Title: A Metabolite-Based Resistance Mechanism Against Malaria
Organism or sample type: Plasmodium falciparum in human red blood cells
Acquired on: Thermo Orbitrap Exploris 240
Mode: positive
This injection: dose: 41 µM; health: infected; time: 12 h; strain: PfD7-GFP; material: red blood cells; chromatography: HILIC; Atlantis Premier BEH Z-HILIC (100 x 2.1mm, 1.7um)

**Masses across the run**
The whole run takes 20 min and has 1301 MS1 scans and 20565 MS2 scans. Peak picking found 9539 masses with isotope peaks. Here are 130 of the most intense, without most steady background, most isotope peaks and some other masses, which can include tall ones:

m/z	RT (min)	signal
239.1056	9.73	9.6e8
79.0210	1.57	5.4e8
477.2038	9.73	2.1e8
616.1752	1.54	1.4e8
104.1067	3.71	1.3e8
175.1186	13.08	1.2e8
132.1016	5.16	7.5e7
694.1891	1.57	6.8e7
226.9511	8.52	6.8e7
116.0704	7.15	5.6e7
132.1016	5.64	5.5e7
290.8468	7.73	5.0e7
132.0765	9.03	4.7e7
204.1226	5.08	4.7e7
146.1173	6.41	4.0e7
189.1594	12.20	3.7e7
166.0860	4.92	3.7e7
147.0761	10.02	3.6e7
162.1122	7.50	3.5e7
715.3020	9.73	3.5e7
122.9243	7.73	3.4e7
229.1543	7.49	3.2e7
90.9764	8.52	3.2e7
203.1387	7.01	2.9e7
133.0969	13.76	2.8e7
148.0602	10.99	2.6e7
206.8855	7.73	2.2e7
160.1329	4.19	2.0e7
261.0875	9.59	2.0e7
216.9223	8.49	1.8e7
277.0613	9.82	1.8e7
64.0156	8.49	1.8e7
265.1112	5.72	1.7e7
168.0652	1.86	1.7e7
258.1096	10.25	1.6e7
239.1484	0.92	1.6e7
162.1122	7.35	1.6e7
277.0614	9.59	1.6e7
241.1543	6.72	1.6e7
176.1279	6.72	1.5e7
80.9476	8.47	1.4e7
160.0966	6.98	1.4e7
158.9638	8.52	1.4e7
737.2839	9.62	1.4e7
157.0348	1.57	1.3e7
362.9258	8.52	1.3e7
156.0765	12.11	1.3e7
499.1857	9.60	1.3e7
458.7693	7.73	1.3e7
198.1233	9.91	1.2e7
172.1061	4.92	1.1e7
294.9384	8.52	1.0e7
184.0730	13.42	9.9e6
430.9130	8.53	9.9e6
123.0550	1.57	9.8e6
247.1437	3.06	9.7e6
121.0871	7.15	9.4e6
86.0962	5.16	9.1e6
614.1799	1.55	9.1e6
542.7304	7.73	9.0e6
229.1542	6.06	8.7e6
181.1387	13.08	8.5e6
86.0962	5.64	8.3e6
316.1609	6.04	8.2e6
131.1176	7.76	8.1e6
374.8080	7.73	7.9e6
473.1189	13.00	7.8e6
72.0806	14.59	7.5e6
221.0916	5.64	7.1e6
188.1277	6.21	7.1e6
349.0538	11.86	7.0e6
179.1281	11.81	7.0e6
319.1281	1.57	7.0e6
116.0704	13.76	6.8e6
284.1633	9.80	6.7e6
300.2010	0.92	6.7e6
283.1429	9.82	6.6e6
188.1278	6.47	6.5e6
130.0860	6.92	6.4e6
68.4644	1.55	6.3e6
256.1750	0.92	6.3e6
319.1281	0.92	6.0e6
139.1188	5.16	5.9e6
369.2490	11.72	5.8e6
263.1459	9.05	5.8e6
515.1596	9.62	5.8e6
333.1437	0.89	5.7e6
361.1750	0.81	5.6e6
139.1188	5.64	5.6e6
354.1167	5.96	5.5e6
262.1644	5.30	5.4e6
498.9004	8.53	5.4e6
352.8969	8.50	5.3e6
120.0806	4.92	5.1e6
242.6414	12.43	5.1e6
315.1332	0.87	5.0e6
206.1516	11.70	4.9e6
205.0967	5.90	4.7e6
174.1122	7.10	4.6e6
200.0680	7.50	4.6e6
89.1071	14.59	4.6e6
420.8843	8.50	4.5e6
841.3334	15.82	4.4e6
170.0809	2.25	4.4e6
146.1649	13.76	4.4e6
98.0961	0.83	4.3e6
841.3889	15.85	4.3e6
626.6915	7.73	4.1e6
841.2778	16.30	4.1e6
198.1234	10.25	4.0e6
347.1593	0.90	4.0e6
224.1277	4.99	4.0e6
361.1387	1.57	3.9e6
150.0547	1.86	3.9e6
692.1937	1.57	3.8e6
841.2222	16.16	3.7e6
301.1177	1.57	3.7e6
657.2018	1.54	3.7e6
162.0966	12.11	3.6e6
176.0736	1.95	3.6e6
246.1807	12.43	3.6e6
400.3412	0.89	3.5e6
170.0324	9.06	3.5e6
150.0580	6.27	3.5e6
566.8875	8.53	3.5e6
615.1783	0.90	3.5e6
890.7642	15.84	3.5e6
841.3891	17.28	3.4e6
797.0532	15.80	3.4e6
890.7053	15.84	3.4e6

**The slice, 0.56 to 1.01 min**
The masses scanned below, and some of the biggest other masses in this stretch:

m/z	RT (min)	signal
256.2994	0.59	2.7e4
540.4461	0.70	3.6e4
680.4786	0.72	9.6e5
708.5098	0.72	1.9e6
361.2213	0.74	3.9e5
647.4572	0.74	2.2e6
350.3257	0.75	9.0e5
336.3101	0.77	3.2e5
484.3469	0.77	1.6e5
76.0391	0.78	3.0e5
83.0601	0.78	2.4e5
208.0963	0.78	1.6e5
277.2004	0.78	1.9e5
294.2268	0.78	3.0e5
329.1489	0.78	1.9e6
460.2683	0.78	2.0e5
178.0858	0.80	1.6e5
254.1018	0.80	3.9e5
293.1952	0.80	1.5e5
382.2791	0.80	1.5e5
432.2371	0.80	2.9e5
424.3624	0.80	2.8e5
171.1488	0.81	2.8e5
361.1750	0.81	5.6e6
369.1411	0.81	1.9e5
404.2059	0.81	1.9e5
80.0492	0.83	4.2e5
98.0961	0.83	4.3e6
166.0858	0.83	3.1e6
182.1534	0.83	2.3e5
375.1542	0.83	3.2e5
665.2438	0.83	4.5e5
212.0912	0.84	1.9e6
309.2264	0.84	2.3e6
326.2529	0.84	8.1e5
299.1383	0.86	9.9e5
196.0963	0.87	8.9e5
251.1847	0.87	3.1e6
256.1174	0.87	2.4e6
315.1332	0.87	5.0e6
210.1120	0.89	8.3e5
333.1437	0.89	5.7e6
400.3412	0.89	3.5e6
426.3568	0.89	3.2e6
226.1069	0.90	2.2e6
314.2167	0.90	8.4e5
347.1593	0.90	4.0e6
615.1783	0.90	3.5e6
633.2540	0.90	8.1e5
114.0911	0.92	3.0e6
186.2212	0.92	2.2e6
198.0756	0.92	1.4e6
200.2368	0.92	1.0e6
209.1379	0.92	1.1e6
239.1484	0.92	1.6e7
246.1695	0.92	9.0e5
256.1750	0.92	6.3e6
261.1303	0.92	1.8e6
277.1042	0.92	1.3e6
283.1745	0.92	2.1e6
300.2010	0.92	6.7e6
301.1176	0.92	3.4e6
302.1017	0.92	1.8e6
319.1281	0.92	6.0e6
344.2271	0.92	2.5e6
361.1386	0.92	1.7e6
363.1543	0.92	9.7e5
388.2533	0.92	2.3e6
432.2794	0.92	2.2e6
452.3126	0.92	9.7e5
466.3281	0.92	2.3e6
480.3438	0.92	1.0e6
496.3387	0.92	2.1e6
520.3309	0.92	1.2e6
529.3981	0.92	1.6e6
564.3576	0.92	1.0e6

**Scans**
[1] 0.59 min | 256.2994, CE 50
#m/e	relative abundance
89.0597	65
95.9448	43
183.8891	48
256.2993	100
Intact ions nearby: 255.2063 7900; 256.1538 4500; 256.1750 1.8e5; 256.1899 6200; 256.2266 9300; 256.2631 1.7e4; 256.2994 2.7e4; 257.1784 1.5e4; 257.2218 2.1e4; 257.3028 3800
Tentative composition C17H38N+. Much of the strong signal is not assigned to this ion. The spectrum may be mixed.

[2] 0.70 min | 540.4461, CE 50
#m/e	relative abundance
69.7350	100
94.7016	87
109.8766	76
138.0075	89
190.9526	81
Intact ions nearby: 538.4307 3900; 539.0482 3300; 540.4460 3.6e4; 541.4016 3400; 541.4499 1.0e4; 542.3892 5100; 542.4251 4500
Tentative composition C28H62NO8+. A better scan would help confirm this. Much of the strong signal is not assigned to this ion.

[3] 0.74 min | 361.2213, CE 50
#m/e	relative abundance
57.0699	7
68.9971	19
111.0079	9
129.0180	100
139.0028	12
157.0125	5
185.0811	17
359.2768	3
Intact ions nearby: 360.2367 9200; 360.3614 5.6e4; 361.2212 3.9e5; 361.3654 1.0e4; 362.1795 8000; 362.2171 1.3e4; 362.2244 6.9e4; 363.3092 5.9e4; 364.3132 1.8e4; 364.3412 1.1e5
Putatively Tributyl citrate (C18H32O7, [M+H]+): CCCCOC(=O)CC(O)(CC(=O)OCCCC)C(=O)OCCCC. (Organic acids and derivatives / Carboxylic acids and derivatives).
Peaks:
  57.0699: C4H9+ from *CCCC
  68.9971: C3HO2+
  111.0079: C5H3O3+
  129.0180: C5H5O4+
  157.0125: C6H5O5+
  185.0811: C9H13O4+

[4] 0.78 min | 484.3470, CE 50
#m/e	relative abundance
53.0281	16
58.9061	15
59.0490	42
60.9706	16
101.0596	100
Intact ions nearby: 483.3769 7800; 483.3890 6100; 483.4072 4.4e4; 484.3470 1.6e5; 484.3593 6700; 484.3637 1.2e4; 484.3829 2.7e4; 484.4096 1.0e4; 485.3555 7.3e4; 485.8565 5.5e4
Low-mass fragments fit 101.0596 C5H9O2+, 59.0490 C3H7O+. Ranked ion formulas (unconfirmed): C23H50NO9+ 0.23.

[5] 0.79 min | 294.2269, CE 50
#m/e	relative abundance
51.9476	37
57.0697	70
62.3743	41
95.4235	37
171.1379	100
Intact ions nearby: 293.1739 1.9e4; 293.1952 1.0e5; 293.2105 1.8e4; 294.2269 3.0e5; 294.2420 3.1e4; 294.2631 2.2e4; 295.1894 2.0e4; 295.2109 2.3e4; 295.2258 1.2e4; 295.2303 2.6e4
C14H32NO5+; most likely C14H28O5 as [M+NH4]+. No structure assigned. Much of the strong signal is not assigned to this ion.

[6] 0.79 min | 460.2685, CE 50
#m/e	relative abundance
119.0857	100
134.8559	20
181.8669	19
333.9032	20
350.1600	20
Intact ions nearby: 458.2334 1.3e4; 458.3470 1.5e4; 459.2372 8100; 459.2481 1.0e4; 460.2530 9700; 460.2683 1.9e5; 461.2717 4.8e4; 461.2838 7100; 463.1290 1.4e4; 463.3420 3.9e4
Tentative composition C26H38NO6+.
Peaks:
  119.0857: C9H11+
  350.1600: C18H24NO6+

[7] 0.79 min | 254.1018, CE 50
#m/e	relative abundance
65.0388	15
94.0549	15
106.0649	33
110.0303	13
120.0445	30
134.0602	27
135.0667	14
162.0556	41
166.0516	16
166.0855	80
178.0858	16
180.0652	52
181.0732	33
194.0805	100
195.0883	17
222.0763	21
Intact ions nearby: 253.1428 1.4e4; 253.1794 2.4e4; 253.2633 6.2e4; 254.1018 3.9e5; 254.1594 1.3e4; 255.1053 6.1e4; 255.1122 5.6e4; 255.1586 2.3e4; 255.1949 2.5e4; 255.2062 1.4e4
C12H16NO5+; most likely C12H15NO5 as [M+H]+. No structure assigned.
Chance of each structure for C12H15NO5 [M+H]+:
  COC(=O)CCc1c(C=O)[nH]c(C(=O)OC)c1C (0.06)
  COC(=O)CCc1c[nH]c(C=O)c1CC(=O)OC (0.06)
  not listed (0.88)
Peaks:
  65.0388: C5H5+
  106.0649: C7H8N+
  120.0445: C7H6NO+
  134.0602: C8H8NO+
  162.0556: C9H8NO2+ (C3H8O3 lost)
  166.0855: C9H12NO2+ (C3H4O3 lost)
  178.0858: C10H12NO2+ (C2H4O3 lost)
  180.0652: C9H10NO3+ (C3H6O2 lost)
  181.0732: C9H11NO3+•
  194.0805: C10H12NO3+ (C2H4O2 lost)
  195.0883: C10H13NO3+•
  222.0763: C11H12NO4+ (CH4O lost)

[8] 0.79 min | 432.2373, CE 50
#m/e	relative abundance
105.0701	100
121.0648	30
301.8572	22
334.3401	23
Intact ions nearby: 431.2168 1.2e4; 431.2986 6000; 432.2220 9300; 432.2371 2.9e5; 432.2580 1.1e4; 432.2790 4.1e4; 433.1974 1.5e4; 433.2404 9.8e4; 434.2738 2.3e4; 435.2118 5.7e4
Tentative composition C24H34NO6+.
Peaks:
  105.0701: C8H9+
  121.0648: C8H9O+

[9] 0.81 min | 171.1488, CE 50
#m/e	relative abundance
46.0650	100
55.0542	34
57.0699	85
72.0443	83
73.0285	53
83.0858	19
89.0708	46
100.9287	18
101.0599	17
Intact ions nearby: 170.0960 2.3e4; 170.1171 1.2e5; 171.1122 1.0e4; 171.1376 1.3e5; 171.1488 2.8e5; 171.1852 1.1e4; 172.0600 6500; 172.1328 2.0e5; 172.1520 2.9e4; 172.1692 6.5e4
[M+H]+ of C9H18N2O; best candidate, uncertain: 3-Cyclohexyl-1,1-dimethylurea, CN(C)C(=O)NC1CCCCC1.
Chance of each structure for C9H18N2O [M+H]+:
  3-Cyclohexyl-1,1-dimethylurea, CN(C)C(=O)NC1CCCCC1 (0.52)
  N,N,4,4,6-pentamethyl-5,6-dihydro-1,3-oxazin-2-amine, CC1CC(C)(C)N=C(N(C)C)O1 (0.05)
  not listed (0.43)
Peaks:
  46.0650: C2H8N+
  55.0542: C4H7+
  57.0699: C4H9+
  72.0443: C3H6NO+ (C6H13N lost)
  83.0858: C6H11+ (C3H8N2O lost)
  89.0708: C3H9N2O+ (C6H10 lost)

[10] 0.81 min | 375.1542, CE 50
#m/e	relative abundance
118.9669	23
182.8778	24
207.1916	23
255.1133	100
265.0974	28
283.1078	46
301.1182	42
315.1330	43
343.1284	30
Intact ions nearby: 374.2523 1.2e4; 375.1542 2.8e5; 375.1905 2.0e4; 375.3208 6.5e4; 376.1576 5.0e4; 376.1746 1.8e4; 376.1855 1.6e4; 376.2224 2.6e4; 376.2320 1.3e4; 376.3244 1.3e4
Tentative composition C19H23N2O6+.
Chance of each structure for C19H22N2O6 [M+H]+:
  COC(=O)CC1(C(=O)OC)NC(c2ccccc2C)C2C(=O)N(C)C(=O)C21 (0.11)
  not listed (0.89)
Peaks:
  255.1133: C15H15N2O2+
  265.0974: C16H13N2O2+
  283.1078: C16H15N2O3+ (C3H8O3 lost)
  301.1182: C16H17N2O4+ (C3H6O2 lost)
  315.1330: C17H19N2O4+ (C2H4O2 lost)
  343.1284: C18H19N2O5+ (CH4O lost)

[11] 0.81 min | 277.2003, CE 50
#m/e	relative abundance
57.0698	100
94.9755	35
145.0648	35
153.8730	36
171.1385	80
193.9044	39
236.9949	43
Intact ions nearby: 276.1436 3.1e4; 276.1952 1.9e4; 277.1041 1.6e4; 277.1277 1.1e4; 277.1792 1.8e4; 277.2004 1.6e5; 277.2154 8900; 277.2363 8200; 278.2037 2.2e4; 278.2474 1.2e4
Tentative composition C14H29O5+.

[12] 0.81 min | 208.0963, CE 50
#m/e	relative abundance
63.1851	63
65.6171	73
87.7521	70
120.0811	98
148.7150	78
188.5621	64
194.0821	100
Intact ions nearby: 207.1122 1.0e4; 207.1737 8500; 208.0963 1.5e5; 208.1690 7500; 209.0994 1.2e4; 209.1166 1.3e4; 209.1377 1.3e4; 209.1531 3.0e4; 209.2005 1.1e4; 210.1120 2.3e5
Composition C11H14NO3+; not identified further. A better scan would help confirm this. Much of the strong signal is not assigned to this ion.

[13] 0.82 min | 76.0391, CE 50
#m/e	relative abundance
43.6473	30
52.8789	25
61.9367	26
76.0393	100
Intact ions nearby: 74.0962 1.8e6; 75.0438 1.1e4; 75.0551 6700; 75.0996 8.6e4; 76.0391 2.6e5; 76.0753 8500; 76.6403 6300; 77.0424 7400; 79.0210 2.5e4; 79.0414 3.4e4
Tentative composition C2H6NO2+. A better scan would help confirm this.

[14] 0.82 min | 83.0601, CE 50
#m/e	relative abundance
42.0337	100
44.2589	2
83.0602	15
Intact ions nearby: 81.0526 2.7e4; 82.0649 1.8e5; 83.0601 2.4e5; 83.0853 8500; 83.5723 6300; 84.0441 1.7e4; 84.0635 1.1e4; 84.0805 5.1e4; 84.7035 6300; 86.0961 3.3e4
Composition C4H7N2+; not identified further. A better scan would help confirm this.
Peaks:
  42.0337: C2H4N+ (C2H3N lost)
  83.0602: C4H7N2+ (precursor)

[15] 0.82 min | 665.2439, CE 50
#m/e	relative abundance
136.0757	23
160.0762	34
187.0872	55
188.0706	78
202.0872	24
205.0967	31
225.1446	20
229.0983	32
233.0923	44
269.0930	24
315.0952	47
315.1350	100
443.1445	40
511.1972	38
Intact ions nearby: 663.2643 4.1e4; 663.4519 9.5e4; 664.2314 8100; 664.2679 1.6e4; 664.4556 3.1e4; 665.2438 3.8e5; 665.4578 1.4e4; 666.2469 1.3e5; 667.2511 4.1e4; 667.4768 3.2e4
Low-mass fragments fit 136.0757 C8H10NO+. Commonly read as 136.0757 (tyrosine immonium), though other structures fit. Ranked ion formulas (unconfirmed): C40H36F3N2O2S+ 0.35.

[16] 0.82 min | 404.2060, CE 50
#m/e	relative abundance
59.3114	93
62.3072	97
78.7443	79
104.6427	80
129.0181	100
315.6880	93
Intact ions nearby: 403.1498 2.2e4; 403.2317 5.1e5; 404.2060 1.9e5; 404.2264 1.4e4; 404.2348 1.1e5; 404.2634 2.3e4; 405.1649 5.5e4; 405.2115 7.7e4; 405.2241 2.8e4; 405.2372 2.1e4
Tentative composition C22H30NO6+. A better scan would help confirm this. Much of the strong signal is not assigned to this ion.

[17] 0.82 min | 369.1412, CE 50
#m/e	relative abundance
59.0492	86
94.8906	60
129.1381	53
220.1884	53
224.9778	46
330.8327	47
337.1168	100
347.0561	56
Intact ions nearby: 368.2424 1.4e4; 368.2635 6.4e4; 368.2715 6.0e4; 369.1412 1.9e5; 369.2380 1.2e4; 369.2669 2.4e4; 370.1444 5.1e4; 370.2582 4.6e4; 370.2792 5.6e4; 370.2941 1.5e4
Composition C18H22N2NaO5+; not identified further. This ion alone may not settle the call.

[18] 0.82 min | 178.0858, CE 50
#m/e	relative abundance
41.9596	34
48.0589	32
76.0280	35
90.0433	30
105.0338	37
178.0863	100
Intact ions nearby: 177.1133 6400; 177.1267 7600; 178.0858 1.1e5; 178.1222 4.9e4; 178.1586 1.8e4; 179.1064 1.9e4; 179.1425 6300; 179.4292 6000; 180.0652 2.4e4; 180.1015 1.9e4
Appears at about the same time as scan 7, which has this ion among its fragments, so it may be a piece broken off in the ion source. From this scan alone: Tentative composition C10H12NO2+.

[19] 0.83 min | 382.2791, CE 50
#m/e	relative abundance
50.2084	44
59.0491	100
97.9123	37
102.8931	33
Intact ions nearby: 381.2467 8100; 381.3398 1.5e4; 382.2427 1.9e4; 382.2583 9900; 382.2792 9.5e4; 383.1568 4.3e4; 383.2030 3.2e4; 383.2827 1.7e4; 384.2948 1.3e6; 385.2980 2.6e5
Tentative composition C18H40NO7+. Much of the strong signal is not assigned to this ion.

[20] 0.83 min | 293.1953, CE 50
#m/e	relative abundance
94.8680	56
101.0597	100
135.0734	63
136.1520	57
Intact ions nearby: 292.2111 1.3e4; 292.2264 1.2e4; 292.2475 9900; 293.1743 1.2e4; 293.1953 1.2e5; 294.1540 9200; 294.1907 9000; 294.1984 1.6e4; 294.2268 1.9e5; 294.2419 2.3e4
Composition C14H29O6+; not identified further. Much of the strong signal is not assigned to this ion.

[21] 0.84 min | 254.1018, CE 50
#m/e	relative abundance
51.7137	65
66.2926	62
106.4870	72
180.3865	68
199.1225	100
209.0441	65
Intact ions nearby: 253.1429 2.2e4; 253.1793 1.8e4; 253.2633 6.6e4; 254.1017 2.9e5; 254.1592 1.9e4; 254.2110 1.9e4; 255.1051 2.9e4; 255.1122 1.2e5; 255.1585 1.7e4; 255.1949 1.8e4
Composition C12H16NO5+; not identified further. A better scan would help confirm this. Much of the strong signal is not assigned to this ion.

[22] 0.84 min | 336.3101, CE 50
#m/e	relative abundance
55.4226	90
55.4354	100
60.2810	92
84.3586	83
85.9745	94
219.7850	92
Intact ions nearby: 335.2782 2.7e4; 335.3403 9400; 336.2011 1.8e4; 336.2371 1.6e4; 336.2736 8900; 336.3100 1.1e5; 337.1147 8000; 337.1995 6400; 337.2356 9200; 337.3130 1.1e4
Composition C18H42NO4+; not identified further. A better scan would help confirm this. Much of the strong signal is not assigned to this ion.

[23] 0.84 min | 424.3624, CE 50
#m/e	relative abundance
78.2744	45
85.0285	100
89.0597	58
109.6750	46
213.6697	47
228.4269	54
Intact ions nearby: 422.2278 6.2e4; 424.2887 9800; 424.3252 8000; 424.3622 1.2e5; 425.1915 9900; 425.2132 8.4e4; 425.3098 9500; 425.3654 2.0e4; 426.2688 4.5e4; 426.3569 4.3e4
Tentative composition C22H50NO6+. A better scan would help confirm this. Much of the strong signal is not assigned to this ion.

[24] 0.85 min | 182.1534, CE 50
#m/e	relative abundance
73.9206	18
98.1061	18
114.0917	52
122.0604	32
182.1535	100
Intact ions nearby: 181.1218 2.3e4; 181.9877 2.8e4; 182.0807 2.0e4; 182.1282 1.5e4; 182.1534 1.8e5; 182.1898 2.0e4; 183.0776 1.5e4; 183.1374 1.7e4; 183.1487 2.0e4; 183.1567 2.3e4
C11H20NO+; most likely C11H19NO as [M+H]+. No structure assigned.

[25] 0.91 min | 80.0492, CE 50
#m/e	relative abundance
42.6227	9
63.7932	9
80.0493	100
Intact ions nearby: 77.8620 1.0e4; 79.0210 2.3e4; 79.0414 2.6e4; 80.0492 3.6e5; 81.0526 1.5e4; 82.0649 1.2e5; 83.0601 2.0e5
Tentative composition C5H6N+. May be an in-source fragment.

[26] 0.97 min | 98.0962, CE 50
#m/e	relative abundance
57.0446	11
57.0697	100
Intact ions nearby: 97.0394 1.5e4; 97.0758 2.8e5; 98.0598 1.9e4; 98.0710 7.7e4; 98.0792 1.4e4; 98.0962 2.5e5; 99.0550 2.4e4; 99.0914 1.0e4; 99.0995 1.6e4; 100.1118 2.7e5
Composition C6H12N+; not identified further.
Peaks:
  57.0697: C4H9+ (C2H3N lost)

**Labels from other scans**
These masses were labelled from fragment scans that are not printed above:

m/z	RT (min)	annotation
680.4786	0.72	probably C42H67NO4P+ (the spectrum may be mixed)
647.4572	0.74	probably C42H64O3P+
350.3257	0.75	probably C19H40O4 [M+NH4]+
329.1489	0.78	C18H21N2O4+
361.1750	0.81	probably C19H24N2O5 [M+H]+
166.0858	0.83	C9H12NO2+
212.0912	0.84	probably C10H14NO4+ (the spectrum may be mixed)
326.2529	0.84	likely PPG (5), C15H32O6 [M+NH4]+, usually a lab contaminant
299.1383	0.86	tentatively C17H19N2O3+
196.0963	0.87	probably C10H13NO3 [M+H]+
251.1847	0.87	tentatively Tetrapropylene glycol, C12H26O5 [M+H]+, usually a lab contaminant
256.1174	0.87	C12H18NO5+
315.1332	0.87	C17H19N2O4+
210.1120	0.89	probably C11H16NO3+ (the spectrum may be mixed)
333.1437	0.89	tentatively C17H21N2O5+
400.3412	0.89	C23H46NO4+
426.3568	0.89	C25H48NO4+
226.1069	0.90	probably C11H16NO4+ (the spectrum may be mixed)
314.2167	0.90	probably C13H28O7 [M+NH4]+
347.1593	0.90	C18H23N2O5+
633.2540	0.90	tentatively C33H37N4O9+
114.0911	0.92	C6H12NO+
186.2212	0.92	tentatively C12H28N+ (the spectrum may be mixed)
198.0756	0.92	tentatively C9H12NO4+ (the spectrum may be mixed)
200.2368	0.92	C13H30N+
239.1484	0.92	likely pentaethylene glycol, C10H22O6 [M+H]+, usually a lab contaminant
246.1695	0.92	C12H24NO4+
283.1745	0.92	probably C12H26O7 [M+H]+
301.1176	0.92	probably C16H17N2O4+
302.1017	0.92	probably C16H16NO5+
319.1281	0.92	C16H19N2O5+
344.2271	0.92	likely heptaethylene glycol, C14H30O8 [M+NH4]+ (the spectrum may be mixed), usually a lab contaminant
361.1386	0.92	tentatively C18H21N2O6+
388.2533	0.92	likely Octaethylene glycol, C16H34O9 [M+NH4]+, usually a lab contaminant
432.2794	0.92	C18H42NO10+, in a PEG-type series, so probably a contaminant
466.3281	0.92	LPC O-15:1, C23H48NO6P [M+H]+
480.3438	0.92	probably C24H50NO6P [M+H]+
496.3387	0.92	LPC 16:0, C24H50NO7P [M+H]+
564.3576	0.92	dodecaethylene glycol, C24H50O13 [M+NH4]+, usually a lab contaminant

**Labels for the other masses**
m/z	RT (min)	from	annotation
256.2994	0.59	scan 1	tentatively C17H38N+ (the spectrum may be mixed)
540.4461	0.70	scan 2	tentatively C28H62NO8+ (the spectrum may be mixed)
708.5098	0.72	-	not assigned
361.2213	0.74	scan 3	putatively Tributyl citrate, C18H32O7 [M+H]+, usually a lab contaminant
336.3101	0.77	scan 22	probably C18H42NO4+ (the spectrum may be mixed)
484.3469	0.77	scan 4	not assigned
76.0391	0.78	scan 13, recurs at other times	tentatively C2H6NO2+ (perhaps background, or a peak's tail)
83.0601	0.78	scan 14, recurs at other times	probably C4H7N2+ (perhaps background, or a peak's tail)
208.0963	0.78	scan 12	probably C11H14NO3+ (the spectrum may be mixed)
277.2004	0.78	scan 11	tentatively C14H29O5+
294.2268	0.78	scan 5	probably C14H28O5 [M+NH4]+ (the spectrum may be mixed)
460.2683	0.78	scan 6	tentatively C26H38NO6+
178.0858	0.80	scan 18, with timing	C10H12NO2+, probably an in-source fragment of the molecule that gives 254.1018 (C12H15NO5)
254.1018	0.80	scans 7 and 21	probably C12H15NO5 [M+H]+
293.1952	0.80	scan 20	probably C14H29O6+ (the spectrum may be mixed)
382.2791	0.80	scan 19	tentatively C18H40NO7+ (the spectrum may be mixed)
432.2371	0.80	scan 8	tentatively C24H34NO6+
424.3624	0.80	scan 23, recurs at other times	tentatively C22H50NO6+ (the spectrum may be mixed) (perhaps background, or a peak's tail)
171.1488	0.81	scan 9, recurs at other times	tentatively 3-Cyclohexyl-1,1-dimethylurea, C9H18N2O [M+H]+ (perhaps background, or a peak's tail)
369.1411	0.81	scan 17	probably C18H22N2NaO5+
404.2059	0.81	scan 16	tentatively C22H30NO6+ (the spectrum may be mixed)
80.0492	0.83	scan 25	tentatively C5H6N+
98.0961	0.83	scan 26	C6H12N+
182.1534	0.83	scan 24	probably C11H19NO [M+H]+
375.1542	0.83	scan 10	tentatively C19H23N2O6+
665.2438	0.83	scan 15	not assigned
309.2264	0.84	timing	probably [M+H]+ of the molecule that gives 326.2529 (likely PPG (5)), usually a lab contaminant
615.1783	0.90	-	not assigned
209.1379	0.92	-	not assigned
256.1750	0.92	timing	probably [M+NH4]+ of the molecule that gives 239.1484 (likely pentaethylene glycol), usually a lab contaminant
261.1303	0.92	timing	probably [M+Na]+ of the molecule that gives 239.1484 (likely pentaethylene glycol), usually a lab contaminant
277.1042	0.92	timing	probably [M+K]+ of the molecule that gives 239.1484 (likely pentaethylene glycol), usually a lab contaminant
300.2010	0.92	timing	probably [M+NH4]+ of the molecule that gives 283.1745 (C12H26O7)
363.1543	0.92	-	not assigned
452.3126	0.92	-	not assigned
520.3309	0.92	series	probably an ethoxylated polymer, in a series 44.026 Da apart in neutral mass
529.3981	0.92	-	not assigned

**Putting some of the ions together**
- At 0.80 min, 2 masses probably come from one molecule, C12H15NO5: 254.1018 [M+H]+ and 178.0858 fragment.
- At 0.84 min, 2 masses probably come from one molecule, likely PPG (5) (C15H32O6), usually a lab contaminant: 326.2529 [M+NH4]+ and 309.2264 [M+H]+.
- At 0.92 min, 4 masses probably come from one molecule, likely pentaethylene glycol (C10H22O6), usually a lab contaminant: 239.1484 [M+H]+, 261.1303 [M+Na]+, 256.1750 [M+NH4]+ and 277.1042 [M+K]+.
- At 0.92 min, 2 masses probably come from one molecule, C12H26O7: 283.1745 [M+H]+ and 300.2010 [M+NH4]+.